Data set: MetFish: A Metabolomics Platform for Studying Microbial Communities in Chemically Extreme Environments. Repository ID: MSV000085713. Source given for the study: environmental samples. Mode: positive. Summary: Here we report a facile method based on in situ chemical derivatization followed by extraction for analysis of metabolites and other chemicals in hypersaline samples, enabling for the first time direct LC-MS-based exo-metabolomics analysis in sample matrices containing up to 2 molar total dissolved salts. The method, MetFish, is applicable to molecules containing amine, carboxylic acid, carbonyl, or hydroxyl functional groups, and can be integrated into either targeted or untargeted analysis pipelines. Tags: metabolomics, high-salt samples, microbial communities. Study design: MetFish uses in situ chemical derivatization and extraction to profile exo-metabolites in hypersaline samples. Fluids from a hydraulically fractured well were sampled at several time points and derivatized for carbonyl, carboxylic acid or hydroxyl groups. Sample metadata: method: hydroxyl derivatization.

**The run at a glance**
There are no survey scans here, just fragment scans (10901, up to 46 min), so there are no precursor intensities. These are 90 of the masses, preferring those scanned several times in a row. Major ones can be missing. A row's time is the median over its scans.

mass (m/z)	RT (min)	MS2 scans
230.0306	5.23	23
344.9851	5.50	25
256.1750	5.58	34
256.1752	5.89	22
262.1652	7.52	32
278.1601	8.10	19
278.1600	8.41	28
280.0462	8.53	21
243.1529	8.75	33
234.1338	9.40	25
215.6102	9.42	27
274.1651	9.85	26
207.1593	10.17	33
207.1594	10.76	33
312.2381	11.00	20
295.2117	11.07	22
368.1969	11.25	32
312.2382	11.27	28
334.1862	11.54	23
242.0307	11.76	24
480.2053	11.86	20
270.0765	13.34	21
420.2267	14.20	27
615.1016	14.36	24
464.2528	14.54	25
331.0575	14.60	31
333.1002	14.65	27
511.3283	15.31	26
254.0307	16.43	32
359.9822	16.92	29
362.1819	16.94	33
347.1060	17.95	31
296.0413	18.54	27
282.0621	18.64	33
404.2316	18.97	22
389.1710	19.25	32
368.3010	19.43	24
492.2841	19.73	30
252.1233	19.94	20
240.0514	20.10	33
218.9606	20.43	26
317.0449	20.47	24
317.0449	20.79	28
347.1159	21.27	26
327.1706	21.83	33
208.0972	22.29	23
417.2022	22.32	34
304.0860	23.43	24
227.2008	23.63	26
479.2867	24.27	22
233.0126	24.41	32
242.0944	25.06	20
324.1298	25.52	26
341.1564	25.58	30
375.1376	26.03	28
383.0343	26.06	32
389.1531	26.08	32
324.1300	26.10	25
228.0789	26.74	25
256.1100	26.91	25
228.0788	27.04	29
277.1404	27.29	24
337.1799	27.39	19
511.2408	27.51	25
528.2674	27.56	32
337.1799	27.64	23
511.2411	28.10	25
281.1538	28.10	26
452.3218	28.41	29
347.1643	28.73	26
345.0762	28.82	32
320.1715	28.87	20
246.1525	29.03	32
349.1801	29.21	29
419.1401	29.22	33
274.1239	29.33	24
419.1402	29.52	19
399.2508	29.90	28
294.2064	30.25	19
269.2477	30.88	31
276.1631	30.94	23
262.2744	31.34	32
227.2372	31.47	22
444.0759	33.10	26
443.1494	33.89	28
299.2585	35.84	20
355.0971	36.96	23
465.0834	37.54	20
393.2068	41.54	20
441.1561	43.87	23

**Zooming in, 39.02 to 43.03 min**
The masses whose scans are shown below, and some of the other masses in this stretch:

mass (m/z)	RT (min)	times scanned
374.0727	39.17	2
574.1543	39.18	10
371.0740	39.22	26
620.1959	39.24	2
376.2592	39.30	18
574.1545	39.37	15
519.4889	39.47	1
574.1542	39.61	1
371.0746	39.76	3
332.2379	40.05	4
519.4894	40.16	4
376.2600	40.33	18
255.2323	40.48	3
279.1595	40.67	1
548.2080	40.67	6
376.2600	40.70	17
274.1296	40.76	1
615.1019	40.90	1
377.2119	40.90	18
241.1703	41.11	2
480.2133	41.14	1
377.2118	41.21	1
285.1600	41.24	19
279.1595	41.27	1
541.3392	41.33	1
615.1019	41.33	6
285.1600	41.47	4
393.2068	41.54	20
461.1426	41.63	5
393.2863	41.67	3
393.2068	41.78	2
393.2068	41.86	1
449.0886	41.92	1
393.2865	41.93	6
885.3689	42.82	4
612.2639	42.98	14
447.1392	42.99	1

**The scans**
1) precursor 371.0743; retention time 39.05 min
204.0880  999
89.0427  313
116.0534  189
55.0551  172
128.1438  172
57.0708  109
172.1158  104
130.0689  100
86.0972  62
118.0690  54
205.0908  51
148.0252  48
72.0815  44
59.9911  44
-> Low-mass fragments fit 128.1438 C8H18N+, 86.0972 C5H12N+.

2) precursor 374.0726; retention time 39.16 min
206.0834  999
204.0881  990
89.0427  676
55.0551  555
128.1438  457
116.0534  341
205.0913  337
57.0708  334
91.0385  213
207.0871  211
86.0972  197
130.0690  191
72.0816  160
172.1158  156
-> Low-mass fragments fit 128.1438 C8H18N+, 86.0972 C5H12N+, 72.0816 C4H10N+. Often a marker: 86.0972 (leucine or isoleucine immonium); isomers are possible.

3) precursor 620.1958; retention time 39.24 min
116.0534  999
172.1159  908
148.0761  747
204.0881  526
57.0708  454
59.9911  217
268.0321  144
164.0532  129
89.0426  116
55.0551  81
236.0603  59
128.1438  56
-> Low-mass fragments fit 148.0761 C9H10NO+, 128.1438 C8H18N+.

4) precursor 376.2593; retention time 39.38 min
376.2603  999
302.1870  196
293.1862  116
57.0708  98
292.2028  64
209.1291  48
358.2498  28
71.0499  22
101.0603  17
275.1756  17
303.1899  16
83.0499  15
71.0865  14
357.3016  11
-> [M+H]+ of C21H33N3O3, probably CC(C)(C)C(=O)Nc1cc(NC(=O)C(C)(C)C)cc(NC(=O)C(C)(C)C)c1.
Peak assignments: 57.0708 C4H9+; 71.0499 C4H7O+; 71.0865 C5H11+; 83.0499 C5H7O+; 101.0603 C5H9O2+; 209.1291 C11H17N2O2+ (C10H17NO lost); 292.2028 C16H26N3O2+ (C5H8O lost); 302.1870 C17H24N3O2+ (C4H10O lost); 358.2498 C21H32N3O2+ (H2O lost); 376.2603 C21H34N3O3+ (precursor)
Possible structures for C21H33N3O3 [M+H]+ (probability): CC(C)(C)C(=O)Nc1cc(NC(=O)C(C)(C)C)cc(NC(=O)C(C)(C)C)c1 75%; other 25%

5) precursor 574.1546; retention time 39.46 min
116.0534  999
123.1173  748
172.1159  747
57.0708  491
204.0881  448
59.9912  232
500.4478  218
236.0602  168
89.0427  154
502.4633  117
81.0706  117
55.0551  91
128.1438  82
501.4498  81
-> Low-mass fragments fit 128.1438 C8H18N+, 123.1173 C9H15+, 81.0706 C6H9+.

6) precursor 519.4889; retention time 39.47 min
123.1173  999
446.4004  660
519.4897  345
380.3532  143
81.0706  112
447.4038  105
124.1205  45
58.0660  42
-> C33H63N2O2+; most likely C33H62N2O2 as [M+H]+. No structure assigned.
Peak assignments: 58.0660 C3H8N+; 81.0706 C6H9+; 123.1173 C9H15+; 380.3532 C24H46NO2+ (C9H17N lost); 446.4004 C29H52NO2+ (C4H11N lost); 519.4897 C33H63N2O2+ (precursor)
Possible structures for C33H62N2O2 [M+H]+ (probability): CCCCCCCCCCCCCCCCCCCCC1CC(=O)N(C2CC(C)(C)NC(C)(C)C2)C1=O (in silico) 19%; other 81%

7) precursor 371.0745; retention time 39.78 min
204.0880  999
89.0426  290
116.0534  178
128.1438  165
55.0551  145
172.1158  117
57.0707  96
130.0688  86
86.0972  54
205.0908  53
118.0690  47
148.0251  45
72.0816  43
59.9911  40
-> Low-mass fragments fit 128.1438 C8H18N+, 86.0972 C5H12N+.

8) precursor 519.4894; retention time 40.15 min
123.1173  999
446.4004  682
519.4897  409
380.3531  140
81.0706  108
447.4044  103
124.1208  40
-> C33H63N2O2+; most likely C33H62N2O2 as [M+H]+. No structure assigned.
Peak assignments: 81.0706 C6H9+; 123.1173 C9H15+; 446.4004 C29H52NO2+ (C4H11N lost); 519.4897 C33H63N2O2+ (precursor)
Possible structures for C33H62N2O2 [M+H]+ (probability): CCCCCCCCCCCCCCCCCCCCC1CC(=O)N(C2CC(C)(C)NC(C)(C)C2)C1=O (in silico) 19%; other 81%

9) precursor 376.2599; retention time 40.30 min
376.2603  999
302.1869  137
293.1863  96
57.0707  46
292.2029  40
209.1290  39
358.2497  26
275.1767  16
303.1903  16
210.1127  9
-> [M+H]+ of C21H33N3O3, probably CC(C)(C)C(=O)Nc1cc(NC(=O)C(C)(C)C)cc(NC(=O)C(C)(C)C)c1. Likely class: Benzene and substituted derivatives.
Peak assignments: 57.0707 C4H9+; 209.1290 C11H17N2O2+ (C10H17NO lost); 210.1127 C11H16NO3+ (C10H18N2 lost); 275.1767 C16H23N2O2+ (C5H11NO lost); 292.2029 C16H26N3O2+ (C5H8O lost); 302.1869 C17H24N3O2+ (C4H10O lost); 376.2603 C21H34N3O3+ (precursor)
Possible structures for C21H33N3O3 [M+H]+ (probability): CC(C)(C)C(=O)Nc1cc(NC(=O)C(C)(C)C)cc(NC(=O)C(C)(C)C)c1 76%; other 24%

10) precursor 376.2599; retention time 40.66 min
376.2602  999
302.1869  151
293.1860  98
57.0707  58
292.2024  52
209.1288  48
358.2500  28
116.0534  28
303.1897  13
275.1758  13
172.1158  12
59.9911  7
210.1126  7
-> [M+H]+ of C21H33N3O3, probably CC(C)(C)C(=O)Nc1cc(NC(=O)C(C)(C)C)cc(NC(=O)C(C)(C)C)c1. Likely class: Benzene and substituted derivatives.
Peak assignments: 57.0707 C4H9+; 209.1288 C11H17N2O2+ (C10H17NO lost); 302.1869 C17H24N3O2+ (C4H10O lost); 358.2500 C21H32N3O2+ (H2O lost); 376.2602 C21H34N3O3+ (precursor)
Possible structures for C21H33N3O3 [M+H]+ (probability): CC(C)(C)C(=O)Nc1cc(NC(=O)C(C)(C)C)cc(NC(=O)C(C)(C)C)c1 76%; other 24%

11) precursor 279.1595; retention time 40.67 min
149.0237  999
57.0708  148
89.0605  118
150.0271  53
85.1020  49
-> C16H23O4+; most likely C16H22O4 as [M+H]+. No structure assigned. Likely class: Benzene and substituted derivatives.
Peak assignments: 57.0708 C4H9+; 85.1020 C6H13+ (C10H10O4 lost); 149.0237 C8H5O3+ (C8H18O lost)

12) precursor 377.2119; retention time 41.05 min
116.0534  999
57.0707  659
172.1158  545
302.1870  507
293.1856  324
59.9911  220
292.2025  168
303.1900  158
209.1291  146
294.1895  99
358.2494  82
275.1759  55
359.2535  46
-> Best ion formula, uncertain: C18H37N2S3+.
Peak assignments: 57.0707 C4H9+; 59.9911 CH2NS+; 116.0534 C5H10NS+; 172.1158 C9H18NS+

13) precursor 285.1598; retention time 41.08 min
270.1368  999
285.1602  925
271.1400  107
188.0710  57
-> C17H21N2O2+; most likely C17H20N2O2 as [M+H]+. No structure assigned.
Peak assignments: 188.0710 C11H10NO2+ (C6H11N lost); 270.1368 C16H18N2O2+•; 285.1602 C17H21N2O2+ (precursor)

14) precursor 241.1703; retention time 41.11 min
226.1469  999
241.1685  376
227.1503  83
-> [M+H]+ of C16H20N2; a weak lead is N,n,n',n'-tetramethylbenzidine, CN(C)c1ccc(-c2ccc(N(C)C)cc2)cc1 or something close to it.
Peak assignments: 226.1469 C15H18N2+•; 241.1685 C16H21N2+ (precursor)
Possible structures for C16H20N2 [M+H]+ (probability): N,n,n',n'-tetramethylbenzidine, CN(C)c1ccc(-c2ccc(N(C)C)cc2)cc1 36%; 3,3',5,5'-Tetramethylbenzidine, Cc1cc(-c2cc(C)c(N)c(C)c2)cc(C)c1N 6%; other 58%

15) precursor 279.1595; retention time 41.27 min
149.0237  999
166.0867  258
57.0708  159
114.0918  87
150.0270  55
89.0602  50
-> C16H23O4+; most likely C16H22O4 as [M+H]+. No structure assigned. Likely class: Benzene and substituted derivatives.
Peak assignments: 57.0708 C4H9+; 149.0237 C8H5O3+ (C8H18O lost)
Possible structures for C16H22O4 [M+H]+ (probability): Dibutyl phthalate, CCCCOC(=O)c1ccccc1C(=O)OCCCC 21%; Diisobutyl phthalate, CC(C)COC(=O)c1ccccc1C(=O)OCC(C)C 9%; Octyl hydrogen phthalate, CCCCCCCCOC(=O)c1ccccc1C(=O)O 9%; other 61%

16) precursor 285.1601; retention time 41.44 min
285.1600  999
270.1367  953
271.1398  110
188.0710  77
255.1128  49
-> C17H21N2O2+; most likely C17H20N2O2 as [M+H]+. No structure assigned. A better scan would help confirm this.
Peak assignments: 188.0710 C11H10NO2+ (C6H11N lost); 270.1367 C16H18N2O2+•; 285.1600 C17H21N2O2+ (precursor)

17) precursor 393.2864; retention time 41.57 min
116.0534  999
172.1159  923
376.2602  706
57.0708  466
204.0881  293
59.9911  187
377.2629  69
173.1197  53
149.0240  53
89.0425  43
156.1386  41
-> Composition C21H37N4O3+; not identified further. This ion alone may not settle the call. Some main peaks are unassigned, so the spectrum may be mixed.

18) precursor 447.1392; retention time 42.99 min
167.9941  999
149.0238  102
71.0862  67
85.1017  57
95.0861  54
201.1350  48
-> Low-mass fragments fit 149.0238 C8H5O3+, 95.0861 C7H11+, 85.1017 C6H13+, 71.0862 C5H11+.

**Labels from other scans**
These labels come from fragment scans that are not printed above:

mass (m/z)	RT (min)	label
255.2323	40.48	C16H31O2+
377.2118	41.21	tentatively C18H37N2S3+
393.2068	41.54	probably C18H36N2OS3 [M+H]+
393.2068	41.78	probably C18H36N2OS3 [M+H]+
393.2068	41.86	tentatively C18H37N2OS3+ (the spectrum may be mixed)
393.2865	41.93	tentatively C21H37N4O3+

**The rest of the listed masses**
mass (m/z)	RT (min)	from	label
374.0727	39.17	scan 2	unknown
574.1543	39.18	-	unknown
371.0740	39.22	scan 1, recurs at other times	unknown (perhaps background, or a peak's tail)
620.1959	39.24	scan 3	unknown
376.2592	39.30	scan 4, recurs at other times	likely CC(C)(C)C(=O)Nc1cc(NC(=O)C(C)(C)C)cc(NC(=O)C(C)(C)C)c1, C21H33N3O3 [M+H]+, usually a lab contaminant (perhaps background, or a peak's tail)
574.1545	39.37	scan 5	unknown
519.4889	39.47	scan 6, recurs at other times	probably C33H62N2O2 [M+H]+ (perhaps background, or a peak's tail)
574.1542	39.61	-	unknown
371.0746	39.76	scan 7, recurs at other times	unknown (perhaps background, or a peak's tail)
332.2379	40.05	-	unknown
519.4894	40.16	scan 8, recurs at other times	probably C33H62N2O2 [M+H]+ (perhaps background, or a peak's tail)
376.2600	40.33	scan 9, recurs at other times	likely CC(C)(C)C(=O)Nc1cc(NC(=O)C(C)(C)C)cc(NC(=O)C(C)(C)C)c1, C21H33N3O3 [M+H]+, usually a lab contaminant (perhaps background, or a peak's tail)
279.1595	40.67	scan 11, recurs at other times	probably C16H22O4 [M+H]+ (perhaps background, or a peak's tail)
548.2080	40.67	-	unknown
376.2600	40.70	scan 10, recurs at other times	likely CC(C)(C)C(=O)Nc1cc(NC(=O)C(C)(C)C)cc(NC(=O)C(C)(C)C)c1, C21H33N3O3 [M+H]+, usually a lab contaminant (perhaps background, or a peak's tail)
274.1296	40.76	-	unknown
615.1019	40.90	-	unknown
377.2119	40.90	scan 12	tentatively C18H37N2S3+
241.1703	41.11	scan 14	tentatively N,n,n',n'-tetramethylbenzidine or an isomer, C16H20N2 [M+H]+, usually a lab contaminant
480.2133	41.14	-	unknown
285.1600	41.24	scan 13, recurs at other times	probably C17H20N2O2 [M+H]+ (perhaps background, or a peak's tail)
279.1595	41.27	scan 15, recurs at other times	probably C16H22O4 [M+H]+ (perhaps background, or a peak's tail)
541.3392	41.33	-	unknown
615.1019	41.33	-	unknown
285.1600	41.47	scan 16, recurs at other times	probably C17H20N2O2 [M+H]+ (perhaps background, or a peak's tail)
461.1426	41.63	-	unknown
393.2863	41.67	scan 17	probably C21H37N4O3+ (the spectrum may be mixed)
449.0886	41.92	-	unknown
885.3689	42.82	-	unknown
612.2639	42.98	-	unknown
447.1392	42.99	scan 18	unknown